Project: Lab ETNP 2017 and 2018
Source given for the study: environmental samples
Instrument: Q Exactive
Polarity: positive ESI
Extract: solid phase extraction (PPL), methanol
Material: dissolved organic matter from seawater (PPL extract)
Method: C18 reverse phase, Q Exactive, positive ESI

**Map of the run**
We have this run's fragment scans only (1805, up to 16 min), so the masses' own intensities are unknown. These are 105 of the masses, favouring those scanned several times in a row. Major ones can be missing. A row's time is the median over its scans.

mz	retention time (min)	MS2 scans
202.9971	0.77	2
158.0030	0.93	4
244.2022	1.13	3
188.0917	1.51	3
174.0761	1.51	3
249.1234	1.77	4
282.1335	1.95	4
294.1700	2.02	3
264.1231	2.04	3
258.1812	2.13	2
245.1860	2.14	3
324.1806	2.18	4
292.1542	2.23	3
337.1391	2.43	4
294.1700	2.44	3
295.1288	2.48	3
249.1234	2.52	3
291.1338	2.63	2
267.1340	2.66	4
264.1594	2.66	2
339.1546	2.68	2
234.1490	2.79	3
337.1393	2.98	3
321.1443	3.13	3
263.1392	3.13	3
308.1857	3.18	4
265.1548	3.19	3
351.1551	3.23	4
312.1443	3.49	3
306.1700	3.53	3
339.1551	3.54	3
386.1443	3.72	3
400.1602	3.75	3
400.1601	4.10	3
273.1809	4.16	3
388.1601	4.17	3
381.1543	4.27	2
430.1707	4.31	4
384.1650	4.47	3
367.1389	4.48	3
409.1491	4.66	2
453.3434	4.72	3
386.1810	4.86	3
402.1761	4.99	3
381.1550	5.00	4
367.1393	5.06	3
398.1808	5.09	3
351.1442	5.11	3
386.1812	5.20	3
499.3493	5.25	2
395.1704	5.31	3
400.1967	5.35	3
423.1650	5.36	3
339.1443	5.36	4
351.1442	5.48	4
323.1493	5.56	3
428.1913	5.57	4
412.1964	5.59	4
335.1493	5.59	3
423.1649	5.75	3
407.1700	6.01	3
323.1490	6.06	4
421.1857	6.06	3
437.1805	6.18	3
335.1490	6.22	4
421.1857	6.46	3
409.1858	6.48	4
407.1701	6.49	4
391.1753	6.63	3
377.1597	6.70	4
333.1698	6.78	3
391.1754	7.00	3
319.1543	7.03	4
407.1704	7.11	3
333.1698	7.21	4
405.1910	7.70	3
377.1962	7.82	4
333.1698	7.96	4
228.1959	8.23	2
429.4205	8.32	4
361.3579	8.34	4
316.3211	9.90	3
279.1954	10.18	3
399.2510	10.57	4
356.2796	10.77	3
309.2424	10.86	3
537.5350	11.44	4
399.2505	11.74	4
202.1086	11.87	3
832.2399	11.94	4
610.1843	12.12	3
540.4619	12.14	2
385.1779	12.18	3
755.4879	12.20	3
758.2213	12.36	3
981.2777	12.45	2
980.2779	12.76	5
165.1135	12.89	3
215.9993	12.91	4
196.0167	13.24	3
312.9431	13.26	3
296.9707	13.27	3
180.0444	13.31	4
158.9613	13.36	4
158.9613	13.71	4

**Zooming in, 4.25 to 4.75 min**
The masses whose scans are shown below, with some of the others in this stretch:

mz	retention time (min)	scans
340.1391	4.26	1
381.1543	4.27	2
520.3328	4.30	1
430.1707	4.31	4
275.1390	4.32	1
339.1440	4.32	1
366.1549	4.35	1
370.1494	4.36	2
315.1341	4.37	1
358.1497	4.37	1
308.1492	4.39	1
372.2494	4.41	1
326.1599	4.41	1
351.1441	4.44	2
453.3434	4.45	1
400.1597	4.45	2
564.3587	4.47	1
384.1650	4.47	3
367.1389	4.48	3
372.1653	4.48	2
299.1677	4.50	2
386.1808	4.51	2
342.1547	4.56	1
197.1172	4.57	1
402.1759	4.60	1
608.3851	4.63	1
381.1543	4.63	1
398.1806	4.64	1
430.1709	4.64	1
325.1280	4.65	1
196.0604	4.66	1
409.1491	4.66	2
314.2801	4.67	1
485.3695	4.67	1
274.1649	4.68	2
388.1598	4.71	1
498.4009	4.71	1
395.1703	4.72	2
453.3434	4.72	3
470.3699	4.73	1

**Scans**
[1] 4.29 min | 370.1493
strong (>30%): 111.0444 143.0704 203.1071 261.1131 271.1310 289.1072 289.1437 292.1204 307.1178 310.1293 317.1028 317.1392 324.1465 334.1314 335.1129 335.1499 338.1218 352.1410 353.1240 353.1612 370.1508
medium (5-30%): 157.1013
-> Composition C17H24NO8+; not identified further.
Assigned peaks:
111.0444 C6H7O2+
143.0704 C7H11O3+
157.1013 C12H13+
203.1071 C13H15O2+ (C4H9NO6 lost)
261.1131 C15H17O4+ (C2H7NO4 lost)
289.1072 C16H17O5+
307.1178 C16H19O6+ (CH5NO2 lost)
310.1293 C15H20NO6+ (C2H4O2 lost)
317.1028 C17H17O6+ (2 H2O + NH3 lost)
335.1129 C17H19O7+ (H2O + NH3 lost)
353.1240 C17H21O8+ (NH3 lost)
370.1508 precursor

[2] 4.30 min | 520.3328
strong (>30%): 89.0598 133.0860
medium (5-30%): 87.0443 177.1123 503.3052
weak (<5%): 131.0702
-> [M+NH4]+, C22H46O12, OCCOCCOCCOCCOCCOCCOCCOCCOCCOCCOCCO, undecaethylene glycol [level 2]. Compound class: Organooxygen compounds.
Assigned peaks:
87.0443 C4H7O2+
89.0598 C4H9O2+ (piece *CCOCCO)
131.0702 C6H11O3+
133.0860 C6H13O3+ (piece *CCOCCOCCO)
177.1123 C8H17O4+ (piece *CCOCCOCCOCCO)
503.3052 C22H47O12+ (NH3 lost)

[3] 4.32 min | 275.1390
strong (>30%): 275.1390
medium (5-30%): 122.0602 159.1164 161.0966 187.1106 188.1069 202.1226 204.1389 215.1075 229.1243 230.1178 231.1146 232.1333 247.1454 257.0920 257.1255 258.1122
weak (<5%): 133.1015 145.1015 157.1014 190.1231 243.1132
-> Ion formula probably C15H19N2O3+.
Assigned peaks:
122.0602 C7H8NO+ (C8H11NO2 lost)
133.1015 C10H13+ (C5H6N2O3 lost)
145.1015 C11H13+ (C4H6N2O3 lost)
157.1014 C12H13+ (C3H6N2O3 lost)
159.1164 C12H15+ (C3H4N2O3 lost)
161.0966 C11H13O+ (C4H6N2O2 lost)
188.1069 C12H14NO+ (C3H5NO2 lost)
190.1231 C12H16NO+ (C3H3NO2 lost)
202.1226 C13H16NO+ (C2H3NO2 lost)
204.1389 C13H18NO+ (C2HNO2 lost)
215.1075 C14H15O2+ (CH4N2O lost)
230.1178 C14H16NO2+ (CH3NO lost)
232.1333 C14H18NO2+ (HNCO lost)
243.1132 C14H15N2O2+ (CH4O lost)
258.1122 C15H16NO3+ (NH3 lost)
275.1390 precursor

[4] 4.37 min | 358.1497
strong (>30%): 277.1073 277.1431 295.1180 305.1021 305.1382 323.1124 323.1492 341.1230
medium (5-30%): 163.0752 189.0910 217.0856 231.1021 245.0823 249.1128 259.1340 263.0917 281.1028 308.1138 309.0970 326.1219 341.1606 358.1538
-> Composition C16H24NO8+; not identified further.
Assigned peaks:
163.0752 C10H11O2+ (C6H13NO6 lost)
189.0910 C12H13O2+ (C4H11NO6 lost)
217.0856 C13H13O3+
231.1021 C14H15O3+
249.1128 C14H17O4+ (C2H7NO4 lost)
263.0917 C14H15O5+
277.1073 C15H17O5+
281.1028 C14H17O6+ (C2H7NO2 lost)
295.1180 C15H19O6+ (CH5NO2 lost)
305.1021 C16H17O6+ (2 H2O + NH3 lost)
308.1138 C15H18NO6+
309.0970 C15H17O7+
323.1124 C16H19O7+ (H2O + NH3 lost)
341.1230 C16H21O8+ (NH3 lost)
358.1538 precursor

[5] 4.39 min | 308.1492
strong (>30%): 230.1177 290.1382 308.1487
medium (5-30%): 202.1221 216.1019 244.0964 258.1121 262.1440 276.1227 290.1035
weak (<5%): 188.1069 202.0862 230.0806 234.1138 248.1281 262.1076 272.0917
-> Composition C16H22NO5+; not identified further.
Assigned peaks:
202.1221 C13H16NO+ (C3H6O4 lost)
216.1019 C13H14NO2+ (C3H8O3 lost)
230.1177 C14H16NO2+ (C2H6O3 lost)
244.0964 C14H14NO3+
258.1121 C15H16NO3+
262.1440 C15H20NO3+ (CH2O2 lost)
276.1227 C15H18NO4+ (CH4O lost)
290.1382 C16H20NO4+ (H2O lost)
308.1487 precursor

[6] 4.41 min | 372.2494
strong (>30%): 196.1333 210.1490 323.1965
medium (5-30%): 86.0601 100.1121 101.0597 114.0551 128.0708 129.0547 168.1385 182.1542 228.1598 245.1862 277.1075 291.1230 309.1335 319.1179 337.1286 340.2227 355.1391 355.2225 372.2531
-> Ion C18H34N3O5+, likely [M+H]+ of C18H33N3O5; structure open.
Assigned peaks:
86.0601 C4H8NO+
100.1121 C6H14N+
101.0597 C5H9O2+
114.0551 C5H8NO2+
128.0708 C6H10NO2+
129.0547 C6H9O3+
168.1385 C10H18NO+
182.1542 C11H20NO+ (C7H14N2O4 lost)
196.1333 C11H18NO2+ (C7H16N2O3 lost)
210.1490 C12H20NO2+ (C6H14N2O3 lost)
228.1598 C12H22NO3+ (C6H12N2O2 lost)
245.1862 C12H25N2O3+ (C6H9NO2 lost)
323.1965 C17H27N2O4+
340.2227 C17H30N3O4+ (CH4O lost)
355.2225 C18H31N2O5+ (NH3 lost)
372.2531 precursor

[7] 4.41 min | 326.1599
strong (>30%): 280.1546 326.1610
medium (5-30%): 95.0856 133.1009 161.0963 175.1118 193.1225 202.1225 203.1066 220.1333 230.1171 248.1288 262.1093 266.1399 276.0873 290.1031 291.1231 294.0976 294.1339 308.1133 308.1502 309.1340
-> Composition C16H24NO6+; not identified further. Likely class: Carboxylic acids and derivatives.
Assigned peaks:
95.0856 C7H11+
133.1009 C10H13+ (C6H11NO6 lost)
161.0963 C11H13O+ (C5H11NO5 lost)
175.1118 C12H15O+ (C4H9NO5 lost)
193.1225 C12H17O2+ (C4H7NO4 lost)
202.1225 C13H16NO+ (C3H8O5 lost)
203.1066 C13H15O2+ (C3H9NO4 lost)
220.1333 C13H18NO2+ (C3H6O4 lost)
230.1171 C14H16NO2+
248.1288 C14H18NO3+ (C2H6O3 lost)
280.1546 C15H22NO4+ (CH2O2 lost)
291.1231 C16H19O5+ (H2O + NH3 lost)
294.1339 C15H20NO5+ (CH4O lost)
308.1502 C16H22NO5+ (H2O lost)
309.1340 C16H21O6+ (NH3 lost)
326.1610 precursor

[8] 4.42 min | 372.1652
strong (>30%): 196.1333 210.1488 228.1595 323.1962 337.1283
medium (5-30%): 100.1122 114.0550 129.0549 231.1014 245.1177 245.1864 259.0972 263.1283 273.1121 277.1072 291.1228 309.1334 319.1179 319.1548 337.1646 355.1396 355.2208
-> Composition C17H26NO8+; not identified further.
Assigned peaks:
129.0549 C6H9O3+
196.1333 C11H18NO2+ (C6H8O6 lost)
210.1488 C12H20NO2+ (C5H6O6 lost)
228.1595 C12H22NO3+ (C5H4O5 lost)
231.1014 C14H15O3+
245.1177 C15H17O3+
259.0972 C15H15O4+
263.1283 C15H19O4+ (C2H7NO4 lost)
273.1121 C16H17O4+
277.1072 C15H17O5+
291.1228 C16H19O5+
309.1334 C16H21O6+ (CH5NO2 lost)
319.1179 C17H19O6+ (2 H2O + NH3 lost)
337.1283 C17H21O7+ (H2O + NH3 lost)
355.1396 C17H23O8+ (NH3 lost)

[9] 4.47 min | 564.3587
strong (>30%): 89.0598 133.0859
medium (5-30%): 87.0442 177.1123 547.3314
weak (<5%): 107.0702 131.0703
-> Level 2: dodecaethylene glycol | C24H50O13 | [M+NH4]+ | OCCOCCOCCOCCOCCOCCOCCOCCOCCOCCOCCOCCO. Compound class: Organic oxygen compounds > Organooxygen compounds.
Assigned peaks:
87.0442 C4H7O2+
89.0598 C4H9O2+ (piece *CCOCCO)
131.0703 C6H11O3+
133.0859 C6H13O3+ (piece *CCOCCOCCO)
177.1123 C8H17O4+ (piece *CCOCCOCCOCCO)
547.3314 C24H51O13+ (NH3 lost)

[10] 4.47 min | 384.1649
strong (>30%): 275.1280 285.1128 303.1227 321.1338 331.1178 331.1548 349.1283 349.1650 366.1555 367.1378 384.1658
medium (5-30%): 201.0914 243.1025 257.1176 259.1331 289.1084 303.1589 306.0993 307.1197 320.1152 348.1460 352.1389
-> Composition C18H26NO8+; not identified further.
Assigned peaks:
201.0914 C13H13O2+ (C5H13NO6 lost)
243.1025 C15H15O3+
257.1176 C16H17O3+
259.1331 C16H19O3+ (C2H7NO5 lost)
275.1280 C16H19O4+ (C2H7NO4 lost)
285.1128 C17H17O4+
303.1227 C17H19O5+
321.1338 C17H21O6+ (CH5NO2 lost)
331.1178 C18H19O6+ (2 H2O + NH3 lost)
349.1283 C18H21O7+ (H2O + NH3 lost)
352.1389 C17H22NO7+ (CH4O lost)
366.1555 C18H24NO7+ (H2O lost)
367.1378 C18H23O8+ (NH3 lost)
384.1658 precursor

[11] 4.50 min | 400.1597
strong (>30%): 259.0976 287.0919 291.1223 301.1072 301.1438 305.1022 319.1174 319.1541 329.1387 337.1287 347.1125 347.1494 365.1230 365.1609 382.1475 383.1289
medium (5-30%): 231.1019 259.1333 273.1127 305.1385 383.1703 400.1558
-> Composition C18H26NO9+; not identified further.
Assigned peaks:
231.1019 C14H15O3+ (C4H11NO6 lost)
259.0976 C15H15O4+
259.1333 C16H19O3+ (C2H7NO6 lost)
273.1127 C16H17O4+
287.0919 C16H15O5+
291.1223 C16H19O5+ (C2H7NO4 lost)
301.1072 C17H17O5+
305.1022 C16H17O6+
305.1385 C17H21O5+ (CH5NO4 lost)
319.1174 C17H19O6+
337.1287 C17H21O7+ (CH5NO2 lost)
347.1125 C18H19O7+ (2 H2O + NH3 lost)
365.1230 C18H21O8+ (H2O + NH3 lost)
400.1558 precursor

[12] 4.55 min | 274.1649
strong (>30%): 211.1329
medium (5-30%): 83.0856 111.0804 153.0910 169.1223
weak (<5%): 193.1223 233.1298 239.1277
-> Composition C13H24NO5+; not identified further.
Assigned peaks:
83.0856 C6H11+ (C7H13NO5 lost)
111.0804 C7H11O+ (C6H13NO4 lost)
153.0910 C9H13O2+ (C4H11NO3 lost)
169.1223 C10H17O2+ (C3H7NO3 lost)
193.1223 C12H17O2+
211.1329 C12H19O3+ (CH5NO2 lost)
239.1277 C13H19O4+ (H2O + NH3 lost)

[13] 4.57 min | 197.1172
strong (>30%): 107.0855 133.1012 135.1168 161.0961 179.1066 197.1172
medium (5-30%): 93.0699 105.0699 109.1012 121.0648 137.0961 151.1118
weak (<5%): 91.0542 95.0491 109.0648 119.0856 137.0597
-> Loliolide, C11H16O3, [M+H]+, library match (level 2). SMILES CC1(C)CC(O)CC2(C)OC(=O)C=C12. Compound class: Organoheterocyclic compounds > Benzofurans.
Assigned peaks:
91.0542 C7H7+ (C4H10O3 lost)
93.0699 C7H9+ (C4H8O3 lost)
95.0491 C6H7O+ (C5H10O2 lost)
105.0699 C8H9+ (C3H8O3 lost)
107.0855 C8H11+ (C3H6O3 lost)
109.0648 C7H9O+ (C4H8O2 lost)
109.1012 C8H13+ (C3H4O3 lost)
119.0856 C9H11+ (C2H6O3 lost)
121.0648 C8H9O+ (C3H8O2 lost)
133.1012 C10H13+ (CH2O2 + H2O lost)
135.1168 C10H15+ (CH2O3 lost)
137.0597 C8H9O2+ (C3H8O lost)
137.0961 C9H13O+ (C2H4O2 lost)
151.1118 C10H15O+ (CH2O2 lost)
161.0961 C11H13O+ (2 H2O lost)
179.1066 C11H15O2+ (H2O lost)
197.1172 precursor

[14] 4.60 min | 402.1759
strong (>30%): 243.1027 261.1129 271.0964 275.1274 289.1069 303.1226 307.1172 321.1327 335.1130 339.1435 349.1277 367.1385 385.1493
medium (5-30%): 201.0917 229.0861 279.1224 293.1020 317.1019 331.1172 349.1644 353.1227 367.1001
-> Ion C18H28NO9+, likely [M+NH4]+ of C18H24O9; structure open.
Assigned peaks:
201.0917 C13H13O2+
243.1027 C15H15O3+
261.1129 C15H17O4+
271.0964 C16H15O4+
275.1274 C16H19O4+
279.1224 C15H19O5+ (C3H9NO4 lost)
289.1069 C16H17O5+
293.1020 C15H17O6+
303.1226 C17H19O5+
307.1172 C16H19O6+
317.1019 C17H17O6+
321.1327 C17H21O6+
331.1172 C18H19O6+
335.1130 C17H19O7+
339.1435 C17H23O7+ (CH5NO2 lost)
349.1277 C18H21O7+ (2 H2O + NH3 lost)
353.1227 C17H21O8+
367.1385 C18H23O8+ (H2O + NH3 lost)
385.1493 C18H25O9+ (NH3 lost)

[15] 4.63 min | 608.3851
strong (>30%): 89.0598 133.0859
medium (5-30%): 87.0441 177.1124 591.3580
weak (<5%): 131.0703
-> Level 3: C26H54O14 | [M+NH4]+ | HO-PEG13-OH or isomer | OCCOCCOCCOCCOCCOCCOCCOCCOCCOCCOCCOCCOCCO.
Assigned peaks:
87.0441 C4H7O2+
89.0598 C4H9O2+
133.0859 C6H13O3+
177.1124 C8H17O4+

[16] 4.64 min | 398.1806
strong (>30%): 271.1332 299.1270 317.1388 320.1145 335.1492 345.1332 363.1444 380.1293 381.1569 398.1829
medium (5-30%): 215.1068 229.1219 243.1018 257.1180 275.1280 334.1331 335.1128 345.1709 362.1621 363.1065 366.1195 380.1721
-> Composition C19H28NO8+; not identified further.
Assigned peaks:
215.1068 C14H15O2+ (C5H13NO6 lost)
229.1219 C15H17O2+ (C4H11NO6 lost)
257.1180 C16H17O3+
271.1332 C17H19O3+
275.1280 C16H19O4+ (C3H9NO4 lost)
299.1270 C18H19O4+
317.1388 C18H21O5+
335.1128 C17H19O7+
335.1492 C18H23O6+ (CH5NO2 lost)
345.1332 C19H21O6+ (2 H2O + NH3 lost)
363.1444 C19H23O7+ (H2O + NH3 lost)
398.1829 precursor

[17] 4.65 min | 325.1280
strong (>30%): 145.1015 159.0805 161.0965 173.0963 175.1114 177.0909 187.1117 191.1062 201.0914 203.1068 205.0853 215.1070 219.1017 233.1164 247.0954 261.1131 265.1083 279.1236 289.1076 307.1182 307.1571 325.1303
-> Composition C16H21O7+; not identified further.
Assigned peaks:
145.1015 C11H13+ (C5H8O7 lost)
159.0805 C11H11O+ (C5H10O6 lost)
161.0965 C11H13O+ (C5H8O6 lost)
173.0963 C12H13O+ (C4H8O6 lost)
175.1114 C12H15O+ (C4H6O6 lost)
177.0909 C11H13O2+ (C5H8O5 lost)
187.1117 C13H15O+ (C3H6O6 lost)
191.1062 C12H15O2+ (C4H6O5 lost)
201.0914 C13H13O2+ (C3H8O5 lost)
203.1068 C13H15O2+ (C3H6O5 lost)
205.0853 C12H13O3+ (C4H8O4 lost)
215.1070 C14H15O2+ (C2H6O5 lost)
219.1017 C13H15O3+ (C3H6O4 lost)
233.1164 C14H17O3+ (C2H4O4 lost)
261.1131 C15H17O4+ (CH2O2 + H2O lost)
279.1236 C15H19O5+ (CH2O2 lost)
289.1076 C16H17O5+ (2 H2O lost)
307.1182 C16H19O6+ (H2O lost)
325.1303 precursor

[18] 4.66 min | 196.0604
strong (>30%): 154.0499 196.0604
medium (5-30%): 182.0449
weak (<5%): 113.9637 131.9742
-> Ion C9H10NO4+, likely [M+H]+ of C9H9NO4; structure open. Likely class: Pyridines and derivatives.
Assigned peaks:
154.0499 C7H8NO3+ (C2H2O lost)
182.0449 C8H8NO4+ (CH2 lost)
196.0604 precursor
Structure candidates for C9H9NO4 [M+H]+, most likely first:
40% COC(=O)c1cccc(C(=O)OC)n1
4% dimethyl pyridine-2,5-dicarboxylate, COC(=O)c1ccc(C(=O)OC)nc1
56% other

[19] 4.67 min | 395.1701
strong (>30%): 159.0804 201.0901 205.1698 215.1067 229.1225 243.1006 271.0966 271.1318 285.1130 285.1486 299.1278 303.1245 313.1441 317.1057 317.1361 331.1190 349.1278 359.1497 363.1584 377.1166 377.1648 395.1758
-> Ion C20H27O8+, likely [M+H]+ of C20H26O8; structure open.
Assigned peaks:
159.0804 C11H11O+
201.0901 C13H13O2+ (C7H14O6 lost)
215.1067 C14H15O2+ (C6H12O6 lost)
229.1225 C15H17O2+ (C5H10O6 lost)
285.1130 C17H17O4+
285.1486 C18H21O3+ (C2H6O5 lost)
299.1278 C18H19O4+
313.1441 C19H21O4+
349.1278 C18H21O7+ (C2H6O lost)
359.1497 C20H23O6+ (2 H2O lost)

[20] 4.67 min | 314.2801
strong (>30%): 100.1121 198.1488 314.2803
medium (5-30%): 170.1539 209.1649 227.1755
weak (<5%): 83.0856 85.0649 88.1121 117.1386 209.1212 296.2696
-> Ion C17H36N3O2+, likely [M+H]+ of C17H35N3O2; structure open.
Assigned peaks:
83.0856 C6H11+
85.0649 C5H9O+
88.1121 C5H14N+
100.1121 C6H14N+
117.1386 C6H17N2+ (C11H19NO2 lost)
170.1539 C10H20NO+ (C7H16N2O lost)
198.1488 C11H20NO2+ (C6H16N2 lost)
227.1755 C12H23N2O2+ (C5H13N lost)
296.2696 C17H34N3O+ (H2O lost)
314.2803 precursor
Structure candidates for C17H35N3O2 [M+H]+, most likely first:
20% CCCCCNC(=O)CCCCC(=O)NCCCCCCN (in silico)
80% other

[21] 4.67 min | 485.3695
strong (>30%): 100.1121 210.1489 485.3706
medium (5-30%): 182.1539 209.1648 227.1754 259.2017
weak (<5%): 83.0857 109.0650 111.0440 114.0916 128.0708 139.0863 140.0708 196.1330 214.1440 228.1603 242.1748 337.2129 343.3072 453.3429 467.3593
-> Ion C25H49N4O5+, likely [M+H]+ of C25H48N4O5; structure open.
Assigned peaks:
83.0857 C6H11+
100.1121 C6H14N+
111.0440 C6H7O2+
114.0916 C6H12NO+
128.0708 C6H10NO2+
139.0863 C7H11N2O+
140.0708 C7H10NO2+
182.1539 C11H20NO+
196.1330 C11H18NO2+
209.1648 C12H21N2O+
210.1489 C12H20NO2+
214.1440 C11H20NO3+
227.1754 C12H23N2O2+
228.1603 C12H22NO3+
242.1748 C13H24NO3+
259.2017 C13H27N2O3+
343.3072 C18H39N4O2+ (C7H10O3 lost)
453.3429 C24H45N4O4+ (CH4O lost)
467.3593 C25H47N4O4+ (H2O lost)
485.3706 precursor

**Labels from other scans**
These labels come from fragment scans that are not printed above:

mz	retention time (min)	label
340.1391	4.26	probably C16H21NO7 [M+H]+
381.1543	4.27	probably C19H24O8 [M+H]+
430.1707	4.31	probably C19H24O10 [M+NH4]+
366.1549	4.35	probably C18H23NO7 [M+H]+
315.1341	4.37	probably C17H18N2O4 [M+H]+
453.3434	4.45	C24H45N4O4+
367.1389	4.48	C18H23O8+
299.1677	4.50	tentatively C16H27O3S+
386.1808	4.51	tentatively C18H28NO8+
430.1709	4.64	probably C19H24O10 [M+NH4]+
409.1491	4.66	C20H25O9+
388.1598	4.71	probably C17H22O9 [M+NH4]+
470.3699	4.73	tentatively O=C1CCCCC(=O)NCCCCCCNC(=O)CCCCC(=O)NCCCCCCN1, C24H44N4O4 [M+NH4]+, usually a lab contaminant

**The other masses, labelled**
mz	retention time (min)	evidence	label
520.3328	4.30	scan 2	putatively undecaethylene glycol, C22H46O12 [M+NH4]+, usually a lab contaminant
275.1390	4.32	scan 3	tentatively C15H19N2O3+
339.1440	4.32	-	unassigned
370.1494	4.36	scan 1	C17H24NO8+
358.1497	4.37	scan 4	C16H24NO8+
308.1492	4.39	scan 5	C16H22NO5+
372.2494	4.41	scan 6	probably C18H33N3O5 [M+H]+
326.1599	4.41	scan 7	C16H24NO6+
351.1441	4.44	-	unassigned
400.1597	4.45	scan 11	C18H26NO9+
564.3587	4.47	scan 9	putatively dodecaethylene glycol, C24H50O13 [M+NH4]+, usually a lab contaminant
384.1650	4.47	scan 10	C18H26NO8+
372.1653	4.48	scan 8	C17H26NO8+
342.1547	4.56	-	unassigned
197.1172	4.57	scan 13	putatively Loliolide, C11H16O3 [M+H]+
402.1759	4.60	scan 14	probably C18H24O9 [M+NH4]+
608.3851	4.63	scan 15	tentatively HO-PEG13-OH or an isomer, C26H54O14 [M+NH4]+, usually a lab contaminant
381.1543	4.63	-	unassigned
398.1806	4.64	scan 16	C19H28NO8+
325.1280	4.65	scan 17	C16H21O7+
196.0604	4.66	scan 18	probably C9H9NO4 [M+H]+
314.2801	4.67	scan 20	probably C17H35N3O2 [M+H]+
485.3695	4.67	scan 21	probably C25H48N4O5 [M+H]+
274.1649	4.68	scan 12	C13H24NO5+
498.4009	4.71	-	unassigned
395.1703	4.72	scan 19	probably C20H26O8 [M+H]+
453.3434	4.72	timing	probably [M+H]+ of the molecule that gives 470.3699 (tentatively O=C1CCCCC(=O)NCCCCCCNC(=O)CCCCC(=O)NCCCCCCN1), usually a lab contaminant

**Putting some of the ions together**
- At 4.73 min, 2 masses probably come from one molecule, tentatively O=C1CCCCC(=O)NCCCCCCNC(=O)CCCCC(=O)NCCCCCCN1 (C24H44N4O4), usually a lab contaminant: 470.3699 [M+NH4]+ and 453.3434 [M+H]+.